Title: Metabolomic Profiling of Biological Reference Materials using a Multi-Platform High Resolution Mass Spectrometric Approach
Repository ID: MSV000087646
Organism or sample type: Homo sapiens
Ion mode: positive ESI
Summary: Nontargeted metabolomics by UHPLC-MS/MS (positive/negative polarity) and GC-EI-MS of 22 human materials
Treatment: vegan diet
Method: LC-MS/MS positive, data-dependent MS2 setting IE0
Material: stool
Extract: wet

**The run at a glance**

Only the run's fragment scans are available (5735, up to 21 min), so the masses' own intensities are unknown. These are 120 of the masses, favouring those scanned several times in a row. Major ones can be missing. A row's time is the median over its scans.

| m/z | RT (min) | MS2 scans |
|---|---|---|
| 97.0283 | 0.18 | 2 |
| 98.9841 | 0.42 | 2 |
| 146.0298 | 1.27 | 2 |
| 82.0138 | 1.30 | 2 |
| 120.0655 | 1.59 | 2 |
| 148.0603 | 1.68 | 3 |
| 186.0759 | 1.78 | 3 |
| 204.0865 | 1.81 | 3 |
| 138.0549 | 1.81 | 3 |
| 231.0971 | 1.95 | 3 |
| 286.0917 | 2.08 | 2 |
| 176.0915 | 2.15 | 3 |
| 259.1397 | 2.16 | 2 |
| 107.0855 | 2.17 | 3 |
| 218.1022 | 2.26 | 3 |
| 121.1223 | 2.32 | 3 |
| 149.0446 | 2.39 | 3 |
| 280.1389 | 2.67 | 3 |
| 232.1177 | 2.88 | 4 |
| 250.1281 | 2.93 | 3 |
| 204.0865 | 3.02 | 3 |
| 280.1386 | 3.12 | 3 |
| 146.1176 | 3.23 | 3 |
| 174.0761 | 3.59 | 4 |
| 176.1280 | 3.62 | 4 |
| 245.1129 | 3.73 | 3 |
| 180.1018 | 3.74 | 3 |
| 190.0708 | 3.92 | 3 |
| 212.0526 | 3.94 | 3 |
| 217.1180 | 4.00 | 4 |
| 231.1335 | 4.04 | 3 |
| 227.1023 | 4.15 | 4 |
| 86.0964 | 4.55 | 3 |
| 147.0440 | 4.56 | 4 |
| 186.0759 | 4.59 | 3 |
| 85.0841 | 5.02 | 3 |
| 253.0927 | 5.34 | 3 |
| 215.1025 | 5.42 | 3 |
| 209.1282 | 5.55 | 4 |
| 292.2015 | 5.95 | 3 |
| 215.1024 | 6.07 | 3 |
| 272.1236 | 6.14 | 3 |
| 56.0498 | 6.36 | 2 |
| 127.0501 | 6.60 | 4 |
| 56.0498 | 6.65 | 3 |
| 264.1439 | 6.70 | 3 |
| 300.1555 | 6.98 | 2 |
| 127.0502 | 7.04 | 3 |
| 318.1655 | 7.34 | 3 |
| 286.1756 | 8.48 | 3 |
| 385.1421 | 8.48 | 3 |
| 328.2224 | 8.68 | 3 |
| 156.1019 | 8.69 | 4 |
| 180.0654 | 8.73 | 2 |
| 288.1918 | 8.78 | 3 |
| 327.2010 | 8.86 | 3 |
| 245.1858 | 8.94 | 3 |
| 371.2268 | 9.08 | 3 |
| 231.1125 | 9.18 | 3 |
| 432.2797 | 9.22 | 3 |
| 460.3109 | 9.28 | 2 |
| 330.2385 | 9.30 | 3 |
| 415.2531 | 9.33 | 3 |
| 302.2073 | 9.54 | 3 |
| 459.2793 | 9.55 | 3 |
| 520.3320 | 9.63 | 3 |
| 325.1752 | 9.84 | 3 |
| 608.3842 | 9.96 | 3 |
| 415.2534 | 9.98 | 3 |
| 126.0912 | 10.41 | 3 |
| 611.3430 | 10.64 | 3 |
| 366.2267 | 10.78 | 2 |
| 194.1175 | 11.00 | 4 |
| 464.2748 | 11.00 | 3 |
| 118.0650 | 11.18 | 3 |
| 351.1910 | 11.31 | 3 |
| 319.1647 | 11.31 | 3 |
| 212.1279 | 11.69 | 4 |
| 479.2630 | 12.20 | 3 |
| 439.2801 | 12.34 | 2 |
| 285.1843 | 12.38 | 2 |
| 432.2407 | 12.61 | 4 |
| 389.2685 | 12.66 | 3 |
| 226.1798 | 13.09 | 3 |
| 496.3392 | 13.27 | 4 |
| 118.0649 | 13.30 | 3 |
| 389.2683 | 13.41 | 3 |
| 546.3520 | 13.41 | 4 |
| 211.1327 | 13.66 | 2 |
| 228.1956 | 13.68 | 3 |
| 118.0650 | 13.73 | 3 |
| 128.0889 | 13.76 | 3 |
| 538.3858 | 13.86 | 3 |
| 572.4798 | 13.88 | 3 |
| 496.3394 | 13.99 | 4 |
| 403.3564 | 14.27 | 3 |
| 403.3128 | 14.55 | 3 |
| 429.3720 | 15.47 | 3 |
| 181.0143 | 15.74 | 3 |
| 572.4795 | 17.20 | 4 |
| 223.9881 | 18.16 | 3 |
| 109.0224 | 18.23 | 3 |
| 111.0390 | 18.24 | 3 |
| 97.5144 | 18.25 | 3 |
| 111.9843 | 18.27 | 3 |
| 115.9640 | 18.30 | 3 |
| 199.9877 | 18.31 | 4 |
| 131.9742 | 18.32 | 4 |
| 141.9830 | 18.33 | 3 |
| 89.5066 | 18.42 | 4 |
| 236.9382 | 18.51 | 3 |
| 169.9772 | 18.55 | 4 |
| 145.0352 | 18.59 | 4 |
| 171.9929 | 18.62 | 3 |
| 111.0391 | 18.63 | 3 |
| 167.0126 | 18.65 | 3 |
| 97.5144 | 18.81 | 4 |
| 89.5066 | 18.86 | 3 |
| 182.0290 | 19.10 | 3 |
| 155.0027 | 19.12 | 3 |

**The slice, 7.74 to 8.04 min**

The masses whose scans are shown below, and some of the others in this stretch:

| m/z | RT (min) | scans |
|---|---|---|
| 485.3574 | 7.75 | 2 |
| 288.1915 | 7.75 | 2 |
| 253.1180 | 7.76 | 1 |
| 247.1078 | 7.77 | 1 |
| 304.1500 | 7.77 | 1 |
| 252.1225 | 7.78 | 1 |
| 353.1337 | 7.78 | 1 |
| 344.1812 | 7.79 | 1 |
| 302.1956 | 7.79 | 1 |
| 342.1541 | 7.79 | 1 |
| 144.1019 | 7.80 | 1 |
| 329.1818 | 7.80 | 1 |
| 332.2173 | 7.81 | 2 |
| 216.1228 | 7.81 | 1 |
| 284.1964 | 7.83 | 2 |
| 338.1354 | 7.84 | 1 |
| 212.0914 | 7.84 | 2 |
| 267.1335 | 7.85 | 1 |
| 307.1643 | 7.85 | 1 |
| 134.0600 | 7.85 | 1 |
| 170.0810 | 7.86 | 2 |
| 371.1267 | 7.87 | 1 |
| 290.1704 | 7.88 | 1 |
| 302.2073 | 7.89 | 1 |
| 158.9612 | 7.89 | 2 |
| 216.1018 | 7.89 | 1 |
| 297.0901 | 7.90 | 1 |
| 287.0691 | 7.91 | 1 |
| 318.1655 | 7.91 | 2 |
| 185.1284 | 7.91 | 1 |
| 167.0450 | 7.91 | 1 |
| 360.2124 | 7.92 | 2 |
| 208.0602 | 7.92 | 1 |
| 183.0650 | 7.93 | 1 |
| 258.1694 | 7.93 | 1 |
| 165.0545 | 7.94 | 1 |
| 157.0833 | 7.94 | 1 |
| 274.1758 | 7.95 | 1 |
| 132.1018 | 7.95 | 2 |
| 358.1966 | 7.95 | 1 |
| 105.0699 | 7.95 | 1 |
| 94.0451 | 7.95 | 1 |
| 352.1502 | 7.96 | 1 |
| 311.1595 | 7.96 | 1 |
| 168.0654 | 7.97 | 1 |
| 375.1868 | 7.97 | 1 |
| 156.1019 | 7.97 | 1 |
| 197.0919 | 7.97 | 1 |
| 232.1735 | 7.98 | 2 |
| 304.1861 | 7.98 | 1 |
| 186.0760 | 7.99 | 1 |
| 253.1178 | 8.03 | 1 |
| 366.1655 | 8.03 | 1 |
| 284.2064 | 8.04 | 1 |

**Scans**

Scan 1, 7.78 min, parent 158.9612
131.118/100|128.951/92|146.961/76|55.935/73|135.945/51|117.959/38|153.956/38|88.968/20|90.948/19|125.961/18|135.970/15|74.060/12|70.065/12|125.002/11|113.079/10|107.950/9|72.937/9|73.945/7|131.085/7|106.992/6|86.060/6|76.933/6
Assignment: Likely inorganic or metal-containing ion. (p = 0.80)

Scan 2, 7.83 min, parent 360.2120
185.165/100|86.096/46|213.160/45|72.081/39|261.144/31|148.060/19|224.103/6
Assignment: Likely formula C16H29N3O6 ([M+H]+, ion C16H30N3O6+). (p = 0.96).
Assigned peaks: 261.144 C11H21N2O5+ (loss of C5H9NO); 213.160 C11H21N2O2+; 185.165 C10H21N2O+; 148.060 C5H10NO4+; 86.096 C5H12N+; 72.081 C4H10N+

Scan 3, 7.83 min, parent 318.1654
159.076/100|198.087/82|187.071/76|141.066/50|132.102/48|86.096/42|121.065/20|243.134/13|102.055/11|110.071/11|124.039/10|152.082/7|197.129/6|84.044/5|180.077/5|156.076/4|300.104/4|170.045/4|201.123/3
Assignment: [M+H]+ of C13H23N3O6; a weak lead is Gly-Glu-Leu, CC(C)CC(NC(=O)C(CCC(=O)O)NC(=O)CN)C(=O)O or something close to it. (p = 0.51). Class: Carboxylic acids and derivatives.
Assigned peaks: 243.134 C11H19N2O4+ (loss of C2H5NO2); 198.087 C8H12N3O3+; 197.129 C10H17N2O2+; 187.071 C7H11N2O4+; 159.076 C6H11N2O3+; 156.076 C6H10N3O2+; 152.082 C7H10N3O+; 141.066 C6H9N2O2+; 132.102 C6H14NO2+; 124.039 C6H6NO2+; 121.065 C8H9O+; 110.071 C5H8N3+; 102.055 C4H8NO2+; 86.096 C5H12N+; 84.044 C4H6NO+
Structure candidates for C13H23N3O6 [M+H]+, most likely first: Gly-Glu-Leu, CC(C)CC(NC(=O)C(CCC(=O)O)NC(=O)CN)C(=O)O: 0.33; Gly-Glu-Ile, CCC(C)C(NC(=O)C(CCC(=O)O)NC(=O)CN)C(=O)O: 0.09; not listed: 0.58

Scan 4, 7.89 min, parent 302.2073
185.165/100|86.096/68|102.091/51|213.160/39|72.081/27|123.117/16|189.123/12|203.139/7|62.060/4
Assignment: Likely formula C14H27N3O4 ([M+H]+, ion C14H28N3O4+). (p = 0.99). Class: Polypeptides.
Assigned peaks: 213.160 C11H21N2O2+ (loss of C3H7NO2); 203.139 C9H19N2O3+ (loss of C5H9NO); 189.123 C8H17N2O3+; 185.165 C10H21N2O+; 123.117 C9H15+; 102.091 C5H12NO+; 86.096 C5H12N+; 72.081 C4H10N+

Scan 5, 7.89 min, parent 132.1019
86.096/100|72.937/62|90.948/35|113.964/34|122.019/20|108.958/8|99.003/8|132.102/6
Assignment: Ion formula C6H14NO2+; adduct and structure open. Possibly formed in the source. Some main peaks are unassigned, so the spectrum may be mixed.

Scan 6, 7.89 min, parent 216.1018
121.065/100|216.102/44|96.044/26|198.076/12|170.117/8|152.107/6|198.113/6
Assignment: Best ion formula, uncertain: C13H14NO2+. (p = 0.88).
Assigned peaks: 216.102 precursor; 121.065 C8H9O+ (loss of C5H5NO); 96.044 C5H6NO+

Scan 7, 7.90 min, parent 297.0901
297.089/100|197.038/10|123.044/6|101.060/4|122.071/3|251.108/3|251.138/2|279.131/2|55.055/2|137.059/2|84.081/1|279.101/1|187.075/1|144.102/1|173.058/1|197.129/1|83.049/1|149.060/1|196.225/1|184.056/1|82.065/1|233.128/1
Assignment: Best ion formula, uncertain: C13H17N2O4S+. (p = 0.53).
Assigned peaks: 297.089 precursor; 233.128 C13H17N2O2+ (loss of O2S); 197.129 C10H17N2O2+ (loss of C3O2S); 197.038 C8H9N2O2S+; 187.075 C12H11O2+; 149.060 C9H9O2+; 144.102 C7H14NO2+; 137.059 C8H9O2+; 123.044 C7H7O2+; 101.060 C5H9O2+; 84.081 C5H10N+; 83.049 C5H7O+; 82.065 C5H8N+; 55.055 C4H7+

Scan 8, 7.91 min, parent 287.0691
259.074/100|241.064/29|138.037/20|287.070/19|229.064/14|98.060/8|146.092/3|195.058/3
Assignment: Likely formula C11H14N2O5S ([M+H]+, ion C11H15N2O5S+). (p = 0.75).
Assigned peaks: 287.070 precursor; 259.074 C10H15N2O4S+ (loss of CO); 241.064 C10H13N2O3S+ (loss of CH2O2); 229.064 C9H13N2O3S+ (loss of C2H2O2); 138.037 C7H8NS+; 98.060 C5H8NO+

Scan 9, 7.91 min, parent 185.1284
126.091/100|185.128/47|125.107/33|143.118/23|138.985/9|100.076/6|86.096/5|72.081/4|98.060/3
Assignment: Likely N-[3-(2-oxopyrrolidin-1-yl)propyl]acetamide, CC(=O)NCCCN1CCCC1=O (C9H16N2O2, [M+H]+). (p = 0.74). Class: Pyrrolidines.
Assigned peaks: 185.128 precursor; 143.118 C7H15N2O+ (loss of C2H2O); 126.091 C7H12NO+ (*CCCN1CCCC1=O); 125.107 C7H13N2+ (loss of C2H4O2); 100.076 C5H10NO+ (loss of C4H7NO); 86.096 C5H12N+ (loss of C4H5NO2); 72.081 C4H10N+
Structure candidates for C9H16N2O2 [M+H]+, most likely first: N-[3-(2-oxopyrrolidin-1-yl)propyl]acetamide, CC(=O)NCCCN1CCCC1=O: 0.74; not listed: 0.26

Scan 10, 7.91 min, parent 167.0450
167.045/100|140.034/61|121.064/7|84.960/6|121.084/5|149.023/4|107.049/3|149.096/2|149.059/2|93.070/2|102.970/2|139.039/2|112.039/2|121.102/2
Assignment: Likely formula C7H6N2O3 ([M+H]+, ion C7H7N2O3+). (p = 0.93). Class: Pyridines and derivatives.
Assigned peaks: 167.045 precursor; 140.034 C6H6NO3+ (loss of HCN)
Structure candidates for C7H6N2O3 [M+H]+, most likely first: 6-carbamoylpyridine-2-carboxylic acid, NC(=O)c1cccc(C(=O)O)n1: 0.12; 2-carbamoylpyridine-4-carboxylic acid, NC(=O)c1cc(C(=O)O)ccn1: 0.08; not listed: 0.80

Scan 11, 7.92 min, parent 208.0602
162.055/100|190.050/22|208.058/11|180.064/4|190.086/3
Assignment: Likely formula C10H9NO4 ([M+H]+, ion C10H10NO4+). (p = 0.99).
Assigned peaks: 190.050 C10H8NO3+ (loss of H2O); 162.055 C9H8NO2+ (loss of CH2O2)
Structure candidates for C10H9NO4 [M+H]+, most likely first: 2-(6-hydroxy-2-oxo-1,3-dihydroindol-3-yl)acetic acid, O=C(O)CC1C(=O)Nc2cc(O)ccc21: 0.08; 2-(5-hydroxy-2-oxo-1,3-dihydroindol-3-yl)acetic acid, O=C(O)CC1C(=O)Nc2ccc(O)cc21 (in silico): 0.03; not listed: 0.89

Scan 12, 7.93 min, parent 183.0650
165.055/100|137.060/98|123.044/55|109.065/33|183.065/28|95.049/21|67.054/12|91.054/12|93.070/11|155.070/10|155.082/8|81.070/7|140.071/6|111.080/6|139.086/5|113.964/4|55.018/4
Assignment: Ion formula C9H11O4+; adduct and structure open. (p = 1.00).
Assigned peaks: 183.065 precursor; 165.055 C9H9O3+ (loss of H2O); 155.070 C8H11O3+ (loss of CO); 137.060 C8H9O2+ (loss of CH2O2); 123.044 C7H7O2+ (loss of C2H4O2); 111.080 C7H11O+ (loss of C2O3); 109.065 C7H9O+ (loss of C2H2O3); 95.049 C6H7O+ (loss of C3H4O3); 93.070 C7H9+ (loss of C2H2O4); 91.054 C7H7+ (loss of C2H4O4); 81.070 C6H9+; 67.054 C5H7+

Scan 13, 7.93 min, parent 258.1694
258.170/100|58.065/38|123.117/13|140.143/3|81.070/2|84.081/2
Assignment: Likely formula C13H23NO4 ([M+H]+, ion C13H24NO4+). (p = 0.99).
Assigned peaks: 258.170 precursor; 140.143 C9H18N+; 123.117 C9H15+; 84.081 C5H10N+; 81.070 C6H9+; 58.065 C3H8N+
Structure candidates for C13H23NO4 [M+H]+, most likely first: 4-oxo-4-(2,2,6,6-tetramethylpiperidin-4-yl)oxybutanoic acid, CC1(C)CC(OC(=O)CCC(=O)O)CC(C)(C)N1: 0.39; COC(=O)CC(=O)OC1CC(C)(C)NC(C)(C)C1: 0.07; not listed: 0.54

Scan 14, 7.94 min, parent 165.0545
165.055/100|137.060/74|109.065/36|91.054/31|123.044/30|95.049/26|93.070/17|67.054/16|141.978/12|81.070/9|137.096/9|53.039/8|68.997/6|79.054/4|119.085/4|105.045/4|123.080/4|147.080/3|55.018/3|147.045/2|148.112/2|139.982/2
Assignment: Ion formula C9H9O3+; adduct and structure open. (p = 0.99).
Assigned peaks: 165.055 precursor; 137.060 C8H9O2+ (loss of CO); 123.044 C7H7O2+ (loss of C2H2O); 109.065 C7H9O+ (loss of C2O2); 95.049 C6H7O+ (loss of C3H2O2); 93.070 C7H9+ (loss of C2O3); 91.054 C7H7+ (loss of C2H2O3); 81.070 C6H9+ (loss of C3O3); 79.054 C6H7+ (loss of C3H2O3); 68.997 C3HO2+ (loss of C6H8O); 67.054 C5H7+ (loss of C4H2O3); 55.018 C3H3O+; 53.039 C4H5+

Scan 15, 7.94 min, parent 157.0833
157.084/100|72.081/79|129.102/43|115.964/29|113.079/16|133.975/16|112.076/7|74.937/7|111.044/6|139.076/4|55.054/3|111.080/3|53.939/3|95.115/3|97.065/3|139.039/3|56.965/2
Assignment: By mass alone: 112.076 C6H10NO+, 111.044 C6H7O2+.

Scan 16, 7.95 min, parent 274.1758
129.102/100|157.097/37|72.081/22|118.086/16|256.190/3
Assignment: Likely formula C12H23N3O4 ([M+H]+, ion C12H24N3O4+). (p = 0.99).
Assigned peaks: 157.097 C7H13N2O2+; 129.102 C6H13N2O+; 118.086 C5H12NO2+; 72.081 C4H10N+
Structure candidates for C12H23N3O4 [M+H]+, most likely first: Gly-Val-Val, CC(C)C(NC(=O)C(NC(=O)CN)C(C)C)C(=O)O: 0.45; Val-Gly-Val, CC(C)C(N)C(=O)NCC(=O)NC(C(=O)O)C(C)C: 0.05; not listed: 0.50

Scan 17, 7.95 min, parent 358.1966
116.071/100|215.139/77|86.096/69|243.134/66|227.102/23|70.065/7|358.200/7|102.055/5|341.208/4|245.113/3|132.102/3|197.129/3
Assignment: [M+H]+ of C16H27N3O6; a weak lead is Ile-Glu-Pro, CCC(C)C(N)C(=O)NC(CCC(=O)O)C(=O)N1CCCC1C(=O)O or something close to it. (p = 0.52). Class: Carboxylic acids and derivatives.
Assigned peaks: 358.200 precursor; 243.134 C11H19N2O4+; 227.102 C10H15N2O4+; 215.139 C10H19N2O3+; 116.071 C5H10NO2+; 102.055 C4H8NO2+; 86.096 C5H12N+; 70.065 C4H8N+
Structure candidates for C16H27N3O6 [M+H]+, most likely first: Ile-Glu-Pro, CCC(C)C(N)C(=O)NC(CCC(=O)O)C(=O)N1CCCC1C(=O)O: 0.26; Leu-Glu-Pro, CC(C)CC(N)C(=O)NC(CCC(=O)O)C(=O)N1CCCC1C(=O)O: 0.08; not listed: 0.66

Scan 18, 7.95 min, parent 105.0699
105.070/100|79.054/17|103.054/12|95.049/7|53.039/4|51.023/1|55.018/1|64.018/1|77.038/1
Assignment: Ion formula C8H9+; adduct and structure open. (p = 1.00).
Assigned peaks: 105.070 precursor; 79.054 C6H7+ (loss of C2H2); 53.039 C4H5+ (loss of C4H4); 51.023 C4H3+ (loss of C4H6)

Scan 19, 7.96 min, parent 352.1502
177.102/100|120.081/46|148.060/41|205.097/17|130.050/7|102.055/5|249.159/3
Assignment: [M+H]+ of C16H21N3O6; a weak lead is Gly-Phe-Glu, NCC(=O)NC(Cc1ccccc1)C(=O)NC(CCC(=O)O)C(=O)O or something close to it. (p = 0.63). Class: Carboxylic acids and derivatives.
Assigned peaks: 205.097 C11H13N2O2+; 177.102 C10H13N2O+; 148.060 C5H10NO4+; 130.050 C5H8NO3+; 120.081 C8H10N+; 102.055 C4H8NO2+

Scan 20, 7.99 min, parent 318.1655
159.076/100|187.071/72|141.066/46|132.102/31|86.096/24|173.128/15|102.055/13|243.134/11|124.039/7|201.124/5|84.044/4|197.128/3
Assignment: [M+H]+ of C13H23N3O6; a weak lead is Gly-Glu-Leu, CC(C)CC(NC(=O)C(CCC(=O)O)NC(=O)CN)C(=O)O or something close to it. (p = 0.51). Class: Carboxylic acids and derivatives.
Assigned peaks: 243.134 C11H19N2O4+ (loss of C2H5NO2); 201.124 C9H17N2O3+; 187.071 C7H11N2O4+; 173.128 C8H17N2O2+; 159.076 C6H11N2O3+; 141.066 C6H9N2O2+; 132.102 C6H14NO2+; 124.039 C6H6NO2+; 102.055 C4H8NO2+; 86.096 C5H12N+
Structure candidates for C13H23N3O6 [M+H]+, most likely first: Gly-Glu-Leu, CC(C)CC(NC(=O)C(CCC(=O)O)NC(=O)CN)C(=O)O: 0.33; Gly-Glu-Ile, CCC(C)C(NC(=O)C(CCC(=O)O)NC(=O)CN)C(=O)O: 0.09; not listed: 0.58

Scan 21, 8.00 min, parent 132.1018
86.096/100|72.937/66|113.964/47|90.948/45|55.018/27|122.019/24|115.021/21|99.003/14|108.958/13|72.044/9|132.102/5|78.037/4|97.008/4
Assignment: Ion formula C6H14NO2+; adduct and structure open. Possibly formed in the source. Some main peaks are unassigned, so the spectrum may be mixed.

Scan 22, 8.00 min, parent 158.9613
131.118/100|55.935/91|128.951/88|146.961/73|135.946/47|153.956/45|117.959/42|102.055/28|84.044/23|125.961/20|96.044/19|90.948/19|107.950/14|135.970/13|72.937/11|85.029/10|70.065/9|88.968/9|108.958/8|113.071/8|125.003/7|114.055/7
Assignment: Likely inorganic or metal-containing ion. (p = 0.80)

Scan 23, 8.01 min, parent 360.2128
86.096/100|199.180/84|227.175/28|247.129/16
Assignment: Likely formula C16H29N3O6 ([M+H]+, ion C16H30N3O6+). (p = 0.98).
Assigned peaks: 247.129 C10H19N2O5+; 227.175 C12H23N2O2+; 199.180 C11H23N2O+; 86.096 C5H12N+
Structure candidates for C16H29N3O6 [M+H]+, most likely first: Ile-Ile-Asp, CCC(C)C(N)C(=O)NC(C(=O)NC(CC(=O)O)C(=O)O)C(C)CC: 0.11; Ile-Leu-Asp, CCC(C)C(N)C(=O)NC(CC(C)C)C(=O)NC(CC(=O)O)C(=O)O: 0.09; Leu-Ile-Asp, CCC(C)C(NC(=O)C(N)CC(C)C)C(=O)NC(CC(=O)O)C(=O)O: 0.08; Leu-Leu-Asp, CC(C)CC(N)C(=O)NC(CC(C)C)C(=O)NC(CC(=O)O)C(=O)O: 0.06; not listed: 0.66

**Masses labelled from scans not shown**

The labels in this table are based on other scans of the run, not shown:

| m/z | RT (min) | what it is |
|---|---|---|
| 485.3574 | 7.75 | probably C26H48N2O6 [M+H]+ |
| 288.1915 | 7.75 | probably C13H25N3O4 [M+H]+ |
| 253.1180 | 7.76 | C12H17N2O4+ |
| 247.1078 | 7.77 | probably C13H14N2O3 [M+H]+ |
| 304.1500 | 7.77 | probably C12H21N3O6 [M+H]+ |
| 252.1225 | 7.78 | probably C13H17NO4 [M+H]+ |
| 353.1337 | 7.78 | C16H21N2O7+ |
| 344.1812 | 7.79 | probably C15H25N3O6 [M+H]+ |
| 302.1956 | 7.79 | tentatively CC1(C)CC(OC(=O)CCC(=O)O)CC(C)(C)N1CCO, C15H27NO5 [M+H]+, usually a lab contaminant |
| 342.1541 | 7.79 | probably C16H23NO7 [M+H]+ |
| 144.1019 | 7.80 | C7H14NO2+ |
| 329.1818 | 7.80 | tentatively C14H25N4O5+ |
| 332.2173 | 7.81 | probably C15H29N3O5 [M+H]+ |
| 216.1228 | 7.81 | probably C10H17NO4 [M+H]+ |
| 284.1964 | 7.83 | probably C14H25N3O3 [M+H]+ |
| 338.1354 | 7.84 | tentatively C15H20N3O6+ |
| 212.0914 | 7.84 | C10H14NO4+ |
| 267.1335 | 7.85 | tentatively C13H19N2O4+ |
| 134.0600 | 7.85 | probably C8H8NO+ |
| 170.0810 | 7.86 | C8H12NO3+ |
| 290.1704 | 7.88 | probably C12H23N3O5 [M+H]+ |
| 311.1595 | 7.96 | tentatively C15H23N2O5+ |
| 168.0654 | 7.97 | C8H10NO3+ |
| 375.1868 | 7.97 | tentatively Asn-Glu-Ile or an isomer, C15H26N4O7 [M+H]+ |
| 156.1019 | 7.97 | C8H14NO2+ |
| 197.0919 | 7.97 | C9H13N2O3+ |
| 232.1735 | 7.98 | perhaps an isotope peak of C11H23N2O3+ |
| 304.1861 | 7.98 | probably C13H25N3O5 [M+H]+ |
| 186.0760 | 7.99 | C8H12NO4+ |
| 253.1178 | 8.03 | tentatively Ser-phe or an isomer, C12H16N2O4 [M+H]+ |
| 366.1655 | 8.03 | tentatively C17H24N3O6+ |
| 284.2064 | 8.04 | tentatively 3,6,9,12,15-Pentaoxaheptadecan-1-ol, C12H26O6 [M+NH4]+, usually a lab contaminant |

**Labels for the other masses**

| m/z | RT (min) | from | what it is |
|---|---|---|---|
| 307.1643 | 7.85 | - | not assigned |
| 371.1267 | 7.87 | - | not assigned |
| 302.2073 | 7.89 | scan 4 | probably C14H27N3O4 [M+H]+ |
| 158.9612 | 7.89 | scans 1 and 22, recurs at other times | probably an inorganic or metal-containing ion (perhaps background, or a peak's tail) |
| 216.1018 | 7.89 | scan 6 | tentatively C13H14NO2+ |
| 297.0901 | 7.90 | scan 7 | tentatively C13H17N2O4S+ |
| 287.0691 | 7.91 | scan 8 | probably C11H14N2O5S [M+H]+ |
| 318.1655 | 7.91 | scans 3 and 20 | tentatively Gly-Glu-Leu or an isomer, C13H23N3O6 [M+H]+ |
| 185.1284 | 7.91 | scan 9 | likely N-[3-(2-oxopyrrolidin-1-yl)propyl]acetamide, C9H16N2O2 [M+H]+ |
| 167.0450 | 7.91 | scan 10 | probably C7H6N2O3 [M+H]+ |
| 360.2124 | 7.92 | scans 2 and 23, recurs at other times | probably C16H29N3O6 [M+H]+ (perhaps background, or a peak's tail) |
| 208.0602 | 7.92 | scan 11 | probably C10H9NO4 [M+H]+ |
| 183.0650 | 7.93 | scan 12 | C9H11O4+ |
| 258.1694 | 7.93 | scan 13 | probably C13H23NO4 [M+H]+ |
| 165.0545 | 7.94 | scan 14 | C9H9O3+ |
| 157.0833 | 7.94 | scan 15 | not assigned |
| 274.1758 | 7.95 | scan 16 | probably C12H23N3O4 [M+H]+ |
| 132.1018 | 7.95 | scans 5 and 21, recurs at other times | probably C6H14NO2+ (the spectrum may be mixed) (perhaps background, or a peak's tail) |
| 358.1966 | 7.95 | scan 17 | tentatively Ile-Glu-Pro or an isomer, C16H27N3O6 [M+H]+ |
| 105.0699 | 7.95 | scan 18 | C8H9+ |
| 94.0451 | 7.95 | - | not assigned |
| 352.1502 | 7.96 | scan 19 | tentatively Gly-Phe-Glu or an isomer, C16H21N3O6 [M+H]+ |